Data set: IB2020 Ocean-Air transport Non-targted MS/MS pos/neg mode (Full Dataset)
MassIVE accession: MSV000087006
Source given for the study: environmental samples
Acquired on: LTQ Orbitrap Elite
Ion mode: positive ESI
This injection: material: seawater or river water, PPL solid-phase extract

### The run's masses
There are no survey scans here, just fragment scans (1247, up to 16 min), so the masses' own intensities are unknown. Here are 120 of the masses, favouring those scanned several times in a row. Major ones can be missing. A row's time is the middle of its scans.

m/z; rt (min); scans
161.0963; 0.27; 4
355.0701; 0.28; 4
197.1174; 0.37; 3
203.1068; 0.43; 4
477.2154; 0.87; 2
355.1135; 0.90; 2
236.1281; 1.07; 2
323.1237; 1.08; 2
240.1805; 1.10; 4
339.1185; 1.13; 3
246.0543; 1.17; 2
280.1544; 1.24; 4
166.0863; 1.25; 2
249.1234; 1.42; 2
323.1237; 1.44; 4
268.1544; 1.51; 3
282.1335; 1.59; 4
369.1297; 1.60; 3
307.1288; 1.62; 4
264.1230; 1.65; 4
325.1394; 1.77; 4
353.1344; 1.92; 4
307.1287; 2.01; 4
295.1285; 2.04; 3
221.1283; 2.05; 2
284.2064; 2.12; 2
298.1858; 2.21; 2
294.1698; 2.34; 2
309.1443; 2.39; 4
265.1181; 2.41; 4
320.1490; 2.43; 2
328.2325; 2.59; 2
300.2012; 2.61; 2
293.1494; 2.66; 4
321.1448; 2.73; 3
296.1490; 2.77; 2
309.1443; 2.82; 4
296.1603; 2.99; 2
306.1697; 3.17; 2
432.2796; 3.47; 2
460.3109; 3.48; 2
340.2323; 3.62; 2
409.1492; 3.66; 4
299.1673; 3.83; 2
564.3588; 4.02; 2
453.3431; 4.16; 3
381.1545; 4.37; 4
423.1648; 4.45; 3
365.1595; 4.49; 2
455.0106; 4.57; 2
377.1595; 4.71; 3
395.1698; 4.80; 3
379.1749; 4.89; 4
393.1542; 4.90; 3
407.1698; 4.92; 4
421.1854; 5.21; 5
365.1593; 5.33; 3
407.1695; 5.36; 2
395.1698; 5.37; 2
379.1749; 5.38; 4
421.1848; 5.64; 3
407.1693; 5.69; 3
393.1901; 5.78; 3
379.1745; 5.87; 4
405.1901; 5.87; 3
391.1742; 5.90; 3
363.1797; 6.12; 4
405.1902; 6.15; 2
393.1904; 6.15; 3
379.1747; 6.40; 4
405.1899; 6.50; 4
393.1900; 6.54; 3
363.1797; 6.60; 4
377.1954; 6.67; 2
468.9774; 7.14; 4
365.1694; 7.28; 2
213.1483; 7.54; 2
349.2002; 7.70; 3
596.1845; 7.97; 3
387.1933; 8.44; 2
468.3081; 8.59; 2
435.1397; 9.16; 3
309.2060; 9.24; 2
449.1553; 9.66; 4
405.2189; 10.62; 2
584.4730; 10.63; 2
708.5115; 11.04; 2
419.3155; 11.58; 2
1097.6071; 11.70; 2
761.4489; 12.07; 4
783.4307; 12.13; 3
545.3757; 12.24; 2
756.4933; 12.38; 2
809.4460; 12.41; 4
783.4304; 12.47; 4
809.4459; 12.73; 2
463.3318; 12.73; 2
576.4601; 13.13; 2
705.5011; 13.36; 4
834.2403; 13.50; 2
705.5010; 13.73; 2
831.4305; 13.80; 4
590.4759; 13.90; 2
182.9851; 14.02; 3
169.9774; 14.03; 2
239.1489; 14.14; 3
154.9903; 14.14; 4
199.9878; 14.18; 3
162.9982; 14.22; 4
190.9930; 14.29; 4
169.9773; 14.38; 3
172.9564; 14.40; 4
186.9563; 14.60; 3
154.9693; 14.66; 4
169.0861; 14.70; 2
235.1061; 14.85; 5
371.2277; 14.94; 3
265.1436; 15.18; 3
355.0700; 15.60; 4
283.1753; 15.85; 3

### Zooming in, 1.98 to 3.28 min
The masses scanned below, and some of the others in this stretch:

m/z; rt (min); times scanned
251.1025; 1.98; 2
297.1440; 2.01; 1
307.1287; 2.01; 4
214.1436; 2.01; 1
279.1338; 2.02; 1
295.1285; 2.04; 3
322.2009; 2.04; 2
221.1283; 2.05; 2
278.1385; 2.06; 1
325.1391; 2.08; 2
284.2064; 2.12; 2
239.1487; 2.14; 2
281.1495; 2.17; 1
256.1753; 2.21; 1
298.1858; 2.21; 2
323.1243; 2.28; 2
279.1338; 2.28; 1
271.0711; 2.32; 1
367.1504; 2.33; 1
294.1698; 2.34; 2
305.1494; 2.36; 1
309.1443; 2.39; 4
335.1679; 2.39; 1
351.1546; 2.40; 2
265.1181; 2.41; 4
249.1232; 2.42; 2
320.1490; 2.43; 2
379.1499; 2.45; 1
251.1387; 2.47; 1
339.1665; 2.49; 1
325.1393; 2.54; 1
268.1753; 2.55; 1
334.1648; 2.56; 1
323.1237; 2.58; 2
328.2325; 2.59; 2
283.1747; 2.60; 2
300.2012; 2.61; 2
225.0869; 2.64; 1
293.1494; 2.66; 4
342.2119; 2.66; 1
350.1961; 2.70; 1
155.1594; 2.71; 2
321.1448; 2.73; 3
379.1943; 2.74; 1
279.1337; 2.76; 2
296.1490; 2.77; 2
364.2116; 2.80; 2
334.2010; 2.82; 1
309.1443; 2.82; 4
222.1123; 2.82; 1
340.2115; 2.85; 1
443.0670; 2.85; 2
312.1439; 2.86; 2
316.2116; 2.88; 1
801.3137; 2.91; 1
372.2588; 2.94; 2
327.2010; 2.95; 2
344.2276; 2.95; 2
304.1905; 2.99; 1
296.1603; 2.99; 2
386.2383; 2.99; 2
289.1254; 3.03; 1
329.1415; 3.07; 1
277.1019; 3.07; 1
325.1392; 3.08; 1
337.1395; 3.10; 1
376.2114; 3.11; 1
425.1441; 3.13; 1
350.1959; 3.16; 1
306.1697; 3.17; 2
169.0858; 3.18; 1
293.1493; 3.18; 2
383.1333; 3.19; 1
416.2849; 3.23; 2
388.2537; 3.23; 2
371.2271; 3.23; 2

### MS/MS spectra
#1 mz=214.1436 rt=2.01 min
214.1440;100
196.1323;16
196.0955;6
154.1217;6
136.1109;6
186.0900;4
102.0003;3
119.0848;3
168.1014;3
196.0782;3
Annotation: Ion C11H20NO3+, likely [M+H]+ of C11H19NO3; structure open. Confidence 0.95.

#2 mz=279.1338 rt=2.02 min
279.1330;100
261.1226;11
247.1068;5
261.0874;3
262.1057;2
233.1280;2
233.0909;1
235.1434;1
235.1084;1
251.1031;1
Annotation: The ion is C14H19N2O4+. Confidence 0.99.

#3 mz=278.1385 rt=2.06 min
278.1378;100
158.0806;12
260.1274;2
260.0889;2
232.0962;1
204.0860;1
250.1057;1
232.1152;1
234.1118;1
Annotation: Ion C15H20NO4+, likely [M+H]+ of C15H19NO4; structure open. Confidence 0.70.

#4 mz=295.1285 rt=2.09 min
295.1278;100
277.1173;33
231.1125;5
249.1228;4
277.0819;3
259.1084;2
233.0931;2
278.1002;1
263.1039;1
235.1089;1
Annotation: The ion is C14H19N2O5+. Confidence 1.00.

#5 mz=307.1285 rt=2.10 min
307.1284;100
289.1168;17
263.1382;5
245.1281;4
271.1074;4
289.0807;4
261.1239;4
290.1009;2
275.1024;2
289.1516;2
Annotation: The ion is C15H19N2O5+. Confidence 0.99.

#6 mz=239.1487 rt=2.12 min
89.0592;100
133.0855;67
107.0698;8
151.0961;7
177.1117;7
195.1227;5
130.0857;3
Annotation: The ion is C10H23O6+. Possibly formed in the source. Confidence 1.00.

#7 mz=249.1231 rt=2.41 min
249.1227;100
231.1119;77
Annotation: Ion C13H17N2O3+, likely [M+H]+ of C13H16N2O3; structure open. Confidence 0.83.
Ranked candidates for C13H16N2O3 [M+H]+: COc1ccc(C(O)c2nccn2C)cc1OC: 0.07; 2,2-diethyl-3-oxo-1,4-dihydroquinoxaline-5-carboxylic acid, CCC1(CC)Nc2cccc(C(=O)O)c2NC1=O: 0.04; COc1cccc(C(O)c2nccn2C)c1OC: 0.03; not listed: 0.86

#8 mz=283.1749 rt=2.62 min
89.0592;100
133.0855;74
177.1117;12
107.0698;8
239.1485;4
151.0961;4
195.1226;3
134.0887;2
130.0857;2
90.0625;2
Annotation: Neutral formula C12H26O7 ([M+H]+); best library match Hexaethylene glycol, SMILES OCCOCCOCCOCCOCCOCCO.

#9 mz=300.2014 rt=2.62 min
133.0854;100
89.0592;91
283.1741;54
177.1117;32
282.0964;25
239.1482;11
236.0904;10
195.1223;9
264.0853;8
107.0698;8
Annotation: Appears at about the same time as scan 8, and the two masses fit one molecule, C12H26O7, as [M+H]+ there and [M+NH4]+ here. [M+NH4]+ of C12H26O7: Hexaethylene glycol, OCCOCCOCCOCCOCCOCCO. Confidence 0.92. Likely class: Organooxygen compounds.
Ranked candidates for C12H26O7 [M+NH4]+: Hexaethylene glycol, OCCOCCOCCOCCOCCOCCO: 0.92; not listed: 0.08

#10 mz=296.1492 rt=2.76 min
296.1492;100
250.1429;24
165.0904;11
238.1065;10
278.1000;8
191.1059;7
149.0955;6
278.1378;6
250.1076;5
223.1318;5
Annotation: Ion C15H22NO5+, likely [M+H]+ of C15H21NO5; structure open. Confidence 0.93.

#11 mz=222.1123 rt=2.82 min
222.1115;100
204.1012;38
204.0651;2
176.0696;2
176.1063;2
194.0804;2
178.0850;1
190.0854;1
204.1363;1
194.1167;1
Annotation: Ion C12H16NO3+, likely [M+H]+ of C12H15NO3; structure open. Confidence 0.90.

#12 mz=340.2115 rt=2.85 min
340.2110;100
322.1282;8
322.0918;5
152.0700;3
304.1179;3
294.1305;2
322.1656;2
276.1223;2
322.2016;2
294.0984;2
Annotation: Probably not a sample metabolite as such: calcium adduct ion, CaC12H34N3O5+. Confidence 0.52.

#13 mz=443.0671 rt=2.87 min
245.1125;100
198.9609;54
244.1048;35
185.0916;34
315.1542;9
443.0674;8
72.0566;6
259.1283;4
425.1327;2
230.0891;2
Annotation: Ranked ion formulas (unconfirmed): C18H20ClN2O7S+ 0.14. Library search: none.

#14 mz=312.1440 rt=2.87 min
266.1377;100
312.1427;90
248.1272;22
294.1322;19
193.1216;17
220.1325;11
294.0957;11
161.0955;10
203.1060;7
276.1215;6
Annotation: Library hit: 3-Pyrrolidineacetic acid, 2-carboxy-4-[(1Z,3E,5R)-5-carboxy-1-methyl-1,3-hexadien-1-yl]-, (2S,3S,4S)-; C15H21NO6; [M+H]+; CC(=CC=CC(C)C(=O)O)C1CNC(C(=O)O)C1CC(=O)O.

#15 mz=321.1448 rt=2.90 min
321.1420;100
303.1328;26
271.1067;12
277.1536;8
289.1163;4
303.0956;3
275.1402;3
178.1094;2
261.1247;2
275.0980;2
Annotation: The ion is C16H21N2O5+. Confidence 1.00.

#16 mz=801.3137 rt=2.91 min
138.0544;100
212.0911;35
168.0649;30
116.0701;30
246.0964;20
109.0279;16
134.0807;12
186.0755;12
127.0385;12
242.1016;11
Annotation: Tentative composition C32H53N2O21+. Confidence 0.65.

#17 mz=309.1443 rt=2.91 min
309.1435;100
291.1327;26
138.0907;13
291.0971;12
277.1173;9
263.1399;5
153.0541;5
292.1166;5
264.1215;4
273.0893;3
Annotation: The ion is C15H21N2O5+. Confidence 1.00.

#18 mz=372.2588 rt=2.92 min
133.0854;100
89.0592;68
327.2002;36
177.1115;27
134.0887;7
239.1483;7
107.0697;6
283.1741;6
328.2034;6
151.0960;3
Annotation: Ion C16H38NO8+, likely [M+NH4]+ of C16H34O8; structure open. Confidence 0.98. Likely class: Organooxygen compounds.

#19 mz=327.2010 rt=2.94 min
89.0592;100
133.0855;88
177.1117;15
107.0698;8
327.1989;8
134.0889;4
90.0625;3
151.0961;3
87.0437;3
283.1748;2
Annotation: The ion is C14H31O8+. Confidence 1.00.

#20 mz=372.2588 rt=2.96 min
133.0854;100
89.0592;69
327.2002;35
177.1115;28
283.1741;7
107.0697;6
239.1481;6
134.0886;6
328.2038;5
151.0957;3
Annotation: Ion C16H38NO8+, likely [M+NH4]+ of C16H34O8; structure open. Confidence 0.98. Likely class: Organooxygen compounds.

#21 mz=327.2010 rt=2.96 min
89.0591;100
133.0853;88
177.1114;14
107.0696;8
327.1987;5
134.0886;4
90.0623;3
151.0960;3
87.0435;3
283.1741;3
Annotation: The ion is C14H31O8+. Confidence 1.00. Likely class: Organooxygen compounds.

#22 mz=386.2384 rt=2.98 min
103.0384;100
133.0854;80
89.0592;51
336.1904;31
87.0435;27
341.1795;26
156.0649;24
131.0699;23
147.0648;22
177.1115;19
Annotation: The ion is C16H36NO9+. Confidence 0.94.

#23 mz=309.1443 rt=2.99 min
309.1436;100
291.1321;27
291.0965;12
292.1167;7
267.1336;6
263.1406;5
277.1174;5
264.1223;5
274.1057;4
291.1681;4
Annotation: The ion is C15H21N2O5+. Confidence 1.00.

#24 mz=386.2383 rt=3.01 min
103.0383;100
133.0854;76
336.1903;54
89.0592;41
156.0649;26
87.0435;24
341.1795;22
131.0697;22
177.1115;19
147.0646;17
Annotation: The ion is C16H36NO9+. Confidence 0.94.

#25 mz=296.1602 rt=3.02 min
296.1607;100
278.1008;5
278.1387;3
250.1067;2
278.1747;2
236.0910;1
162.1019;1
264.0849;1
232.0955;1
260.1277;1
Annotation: Tentative composition C14H22N3O4+. This ion alone may not settle the call.

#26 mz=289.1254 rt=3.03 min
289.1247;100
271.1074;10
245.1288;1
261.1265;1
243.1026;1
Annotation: The ion is C11H22NaO7+. This ion alone may not settle the call.

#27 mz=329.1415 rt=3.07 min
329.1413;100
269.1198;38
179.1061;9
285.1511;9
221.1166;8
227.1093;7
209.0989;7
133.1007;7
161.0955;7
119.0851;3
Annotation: Formula only (level 4): ion C16H25O5S+; adduct uncertain.

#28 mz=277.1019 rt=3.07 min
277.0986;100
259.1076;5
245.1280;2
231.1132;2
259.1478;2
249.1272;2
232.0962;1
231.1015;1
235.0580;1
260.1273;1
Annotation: Probably not a sample metabolite as such: calcium adduct ion, CaC10H23NO3S+. Confidence 0.56.

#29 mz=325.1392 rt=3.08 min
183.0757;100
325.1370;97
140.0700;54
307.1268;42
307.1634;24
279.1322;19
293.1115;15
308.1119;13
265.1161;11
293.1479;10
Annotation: Ion C15H21N2O6+, likely [M+H]+ of C15H20N2O6; structure open. Confidence 0.81.

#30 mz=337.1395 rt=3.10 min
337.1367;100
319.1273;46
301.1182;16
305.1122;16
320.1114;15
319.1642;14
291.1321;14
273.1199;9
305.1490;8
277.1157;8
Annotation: Mass differences fit NH3 to 320.1114, H2O to 319.1273, CH4O to 305.1122, 2 H2O to 301.1182. Tentative composition C16H21N2O6+. Confidence 0.85.

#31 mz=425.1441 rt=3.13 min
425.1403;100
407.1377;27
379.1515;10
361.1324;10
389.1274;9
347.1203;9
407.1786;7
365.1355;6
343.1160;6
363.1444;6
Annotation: No confident formula. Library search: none.

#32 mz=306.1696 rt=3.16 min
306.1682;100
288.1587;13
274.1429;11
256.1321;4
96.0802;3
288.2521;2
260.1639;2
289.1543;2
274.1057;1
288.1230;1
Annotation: Ion C17H24NO4+, likely [M+H]+ of C17H23NO4; structure open. Confidence 0.92.
Ranked candidates for C17H23NO4 [M+H]+: COC1CC=C2CCN3CCCC4(O)COC(=O)C=C4C23C1: 0.21; COC1CC=C2CCN3CCCC4(CO)OC(=O)C=C4C23C1: 0.06; CCC1=CC2CC3(OC(=O)C=C13)C1CCC(C(OC)OC)N21: 0.04; COC(=O)CCC1CC2=CC(=O)OC23CC1N1CCCCC13 (in silico): 0.03; not listed: 0.66

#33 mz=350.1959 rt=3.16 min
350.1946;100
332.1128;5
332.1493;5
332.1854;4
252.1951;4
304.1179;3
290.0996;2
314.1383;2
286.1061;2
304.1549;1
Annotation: No confident formula. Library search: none.

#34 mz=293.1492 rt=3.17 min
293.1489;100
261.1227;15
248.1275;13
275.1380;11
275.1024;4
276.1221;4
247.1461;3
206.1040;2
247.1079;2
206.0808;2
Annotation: Ion C15H21N2O4+, likely [M+H]+ of C15H20N2O4; structure open. Confidence 0.75.
Ranked candidates for C15H20N2O4 [M+H]+: Bripiodionen, CC(C)C1OC(=C2C(=O)C(CC(N)=O)N=C2O)C=CC1C: 0.12; Epiderstatin, CC1CC(C)C(O)=NC1=CC(=O)CC1CC(=O)N=C(O)C1: 0.09; not listed: 0.79

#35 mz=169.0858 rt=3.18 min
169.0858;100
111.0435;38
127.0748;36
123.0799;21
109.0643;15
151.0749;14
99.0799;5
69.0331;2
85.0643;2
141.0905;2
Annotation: Ion C9H13O3+, likely [M+H]+ of C9H12O3; structure open. Confidence 0.82.
Ranked candidates for C9H12O3 [M+H]+: 3-methyl-2-(3-oxobutyl)-2H-furan-5-one, CC(=O)CCC1OC(=O)C=C1C: 0.13; 3,5-dimethyl-5-(2-oxopropyl)furan-2-one, CC(=O)CC1(C)C=C(C)C(=O)O1: 0.04; 8-oxaspiro[4.5]decane-7,9-dione, O=C1CC2(CCCC2)CC(=O)O1: 0.03; not listed: 0.80

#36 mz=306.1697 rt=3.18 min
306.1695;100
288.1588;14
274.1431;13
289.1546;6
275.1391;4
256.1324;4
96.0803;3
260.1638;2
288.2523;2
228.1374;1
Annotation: Ion C17H24NO4+, likely [M+H]+ of C17H23NO4; structure open. Confidence 0.90.
Ranked candidates for C17H23NO4 [M+H]+: COC1CC=C2CCN3CCCC4(O)COC(=O)C=C4C23C1: 0.21; COC1CC=C2CCN3CCCC4(CO)OC(=O)C=C4C23C1: 0.06; CCC1=CC2CC3(OC(=O)C=C13)C1CCC(C(OC)OC)N21: 0.04; COC(=O)CCC1CC2=CC(=O)OC23CC1N1CCCCC13 (in silico): 0.03; not listed: 0.66

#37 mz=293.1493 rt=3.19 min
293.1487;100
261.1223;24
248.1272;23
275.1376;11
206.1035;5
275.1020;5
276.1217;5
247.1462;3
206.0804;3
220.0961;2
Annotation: Ion C15H21N2O4+, likely [M+H]+ of C15H20N2O4; structure open. Confidence 0.75.
Ranked candidates for C15H20N2O4 [M+H]+: Bripiodionen, CC(C)C1OC(=C2C(=O)C(CC(N)=O)N=C2O)C=CC1C: 0.12; Epiderstatin, CC1CC(C)C(O)=NC1=CC(=O)CC1CC(=O)N=C(O)C1: 0.09; not listed: 0.79

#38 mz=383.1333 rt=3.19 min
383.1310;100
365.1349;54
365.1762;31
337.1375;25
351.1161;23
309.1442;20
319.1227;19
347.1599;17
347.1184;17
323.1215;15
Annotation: Likely metal adduct ion. Confidence 0.51.

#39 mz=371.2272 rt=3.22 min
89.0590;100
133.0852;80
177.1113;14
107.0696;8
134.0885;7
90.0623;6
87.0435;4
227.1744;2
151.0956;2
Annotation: The ion is C16H35O9+. Confidence 0.99.

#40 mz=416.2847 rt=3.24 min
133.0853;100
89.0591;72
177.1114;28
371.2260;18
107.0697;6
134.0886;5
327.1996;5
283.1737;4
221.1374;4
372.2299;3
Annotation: Mass differences fit C2H7N to 371.2260. Ion C18H42NO9+, likely [M+NH4]+ of C18H38O9; structure open. Confidence 0.84. Likely class: Organooxygen compounds.
Ranked candidates for C18H38O9 [M+NH4]+: 3,6,9,12,15,18,21,24-octaoxahexacosan-1-ol, CCOCCOCCOCCOCCOCCOCCOCCOCCO: 0.41; not listed: 0.59

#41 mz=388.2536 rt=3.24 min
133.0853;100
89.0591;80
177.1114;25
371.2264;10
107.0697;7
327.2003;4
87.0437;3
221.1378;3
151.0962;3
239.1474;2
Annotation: [M+NH4]+ of C16H34O9: Octaethylene glycol, OCCOCCOCCOCCOCCOCCOCCOCCO. Confidence 0.90. Likely class: Organooxygen compounds.
Ranked candidates for C16H34O9 [M+NH4]+: Octaethylene glycol, OCCOCCOCCOCCOCCOCCOCCOCCO: 0.90; not listed: 0.10

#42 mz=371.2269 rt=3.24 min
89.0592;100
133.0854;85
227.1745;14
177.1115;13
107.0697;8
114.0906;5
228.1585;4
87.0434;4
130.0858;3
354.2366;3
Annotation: Comes out with scan 41, and together they fit one molecule, C16H34O9, as [M+NH4]+ there and [M+H]+ here. That would make the ion C16H35O9+.

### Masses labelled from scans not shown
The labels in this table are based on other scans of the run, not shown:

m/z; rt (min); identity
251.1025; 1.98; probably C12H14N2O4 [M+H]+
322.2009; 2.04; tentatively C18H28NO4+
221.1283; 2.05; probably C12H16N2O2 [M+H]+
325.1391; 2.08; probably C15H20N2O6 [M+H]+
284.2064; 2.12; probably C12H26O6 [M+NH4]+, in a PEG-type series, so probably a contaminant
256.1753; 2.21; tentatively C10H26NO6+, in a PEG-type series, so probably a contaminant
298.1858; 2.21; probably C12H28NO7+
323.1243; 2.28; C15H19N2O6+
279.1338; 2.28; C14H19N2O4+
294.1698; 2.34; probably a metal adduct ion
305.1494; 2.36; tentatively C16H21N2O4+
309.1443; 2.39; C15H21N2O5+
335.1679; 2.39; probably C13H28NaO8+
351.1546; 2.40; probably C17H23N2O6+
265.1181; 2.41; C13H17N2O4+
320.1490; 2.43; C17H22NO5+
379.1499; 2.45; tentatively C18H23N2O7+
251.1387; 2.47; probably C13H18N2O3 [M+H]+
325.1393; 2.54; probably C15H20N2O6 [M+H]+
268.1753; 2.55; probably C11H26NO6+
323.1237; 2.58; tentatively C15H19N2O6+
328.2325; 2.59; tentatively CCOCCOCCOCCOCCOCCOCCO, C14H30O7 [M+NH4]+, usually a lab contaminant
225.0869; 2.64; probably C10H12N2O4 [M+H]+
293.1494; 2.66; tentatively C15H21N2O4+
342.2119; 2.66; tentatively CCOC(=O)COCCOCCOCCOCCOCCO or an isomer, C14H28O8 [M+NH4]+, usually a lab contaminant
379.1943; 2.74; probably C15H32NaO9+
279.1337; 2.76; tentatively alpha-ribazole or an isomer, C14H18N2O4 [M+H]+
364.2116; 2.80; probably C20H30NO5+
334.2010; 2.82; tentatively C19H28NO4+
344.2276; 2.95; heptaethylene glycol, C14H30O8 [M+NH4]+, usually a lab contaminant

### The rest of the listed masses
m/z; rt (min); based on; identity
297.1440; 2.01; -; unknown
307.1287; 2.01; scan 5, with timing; probably [M+H-H2O]+ of the molecule that gives 325.1391 (C15H20N2O6)
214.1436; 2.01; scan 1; probably C11H19NO3 [M+H]+
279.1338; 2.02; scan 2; C14H19N2O4+
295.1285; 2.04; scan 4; C14H19N2O5+
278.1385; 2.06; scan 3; probably C15H19NO4 [M+H]+
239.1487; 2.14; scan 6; C10H23O6+
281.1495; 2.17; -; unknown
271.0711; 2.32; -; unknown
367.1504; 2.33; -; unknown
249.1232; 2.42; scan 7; probably C13H16N2O3 [M+H]+
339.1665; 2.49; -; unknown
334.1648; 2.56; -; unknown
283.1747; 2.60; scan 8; putatively Hexaethylene glycol, C12H26O7 [M+H]+, usually a lab contaminant
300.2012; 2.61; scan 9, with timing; probably [M+NH4]+ of the molecule that gives 283.1747 (putatively Hexaethylene glycol), usually a lab contaminant
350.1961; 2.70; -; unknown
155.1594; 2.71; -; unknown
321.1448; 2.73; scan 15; C16H21N2O5+
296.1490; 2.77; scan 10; probably C15H21NO5 [M+H]+
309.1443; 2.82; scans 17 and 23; C15H21N2O5+
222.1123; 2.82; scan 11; probably C12H15NO3 [M+H]+
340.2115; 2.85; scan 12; probably a calcium adduct ion
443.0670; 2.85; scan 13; unknown
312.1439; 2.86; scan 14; putatively 3-Pyrrolidineacetic acid, 2-carboxy-4-[(1Z,3E,5R)-5-carboxy-1-methyl-1,3-hexadien-1-yl]-, (2S,3S,4S)-, C15H21NO6 [M+H]+
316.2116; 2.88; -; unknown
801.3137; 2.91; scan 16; tentatively C32H53N2O21+
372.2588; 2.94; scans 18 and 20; probably C16H34O8 [M+NH4]+, in a PEG-type series, so probably a contaminant
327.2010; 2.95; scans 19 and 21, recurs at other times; C14H31O8+ (perhaps background, or a peak's tail)
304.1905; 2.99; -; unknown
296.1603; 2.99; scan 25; tentatively C14H22N3O4+
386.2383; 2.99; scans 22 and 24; C16H36NO9+
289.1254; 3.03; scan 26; probably C11H22NaO7+
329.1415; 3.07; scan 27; C16H25O5S+
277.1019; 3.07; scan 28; probably a calcium adduct ion
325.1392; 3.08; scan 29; probably C15H20N2O6 [M+H]+
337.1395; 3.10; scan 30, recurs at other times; tentatively C16H21N2O6+ (perhaps background, or a peak's tail)
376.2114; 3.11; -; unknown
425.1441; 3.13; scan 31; unknown
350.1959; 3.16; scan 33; unknown
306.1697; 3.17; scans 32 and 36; probably C17H23NO4 [M+H]+
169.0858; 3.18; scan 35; probably C9H12O3 [M+H]+
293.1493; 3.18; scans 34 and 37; probably C15H20N2O4 [M+H]+
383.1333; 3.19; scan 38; probably a metal adduct ion
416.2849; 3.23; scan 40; probably C18H38O9 [M+NH4]+, in a PEG-type series, so probably a contaminant
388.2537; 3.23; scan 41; Octaethylene glycol, C16H34O9 [M+NH4]+, usually a lab contaminant
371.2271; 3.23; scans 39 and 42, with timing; probably [M+H]+ of the molecule that gives 388.2537 (Octaethylene glycol), usually a lab contaminant

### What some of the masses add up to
- At 2.08 min, 2 masses probably come from one molecule, C15H20N2O6: 325.1391 [M+H]+ and 307.1287 [M+H-H2O]+.
- At 2.60 min, 2 masses probably come from one molecule, putatively Hexaethylene glycol (C12H26O7), usually a lab contaminant: 283.1747 [M+H]+ and 300.2012 [M+NH4]+.
- At 3.23 min, 2 masses probably come from one molecule, Octaethylene glycol (C16H34O9), usually a lab contaminant: 388.2537 [M+NH4]+ and 371.2271 [M+H]+.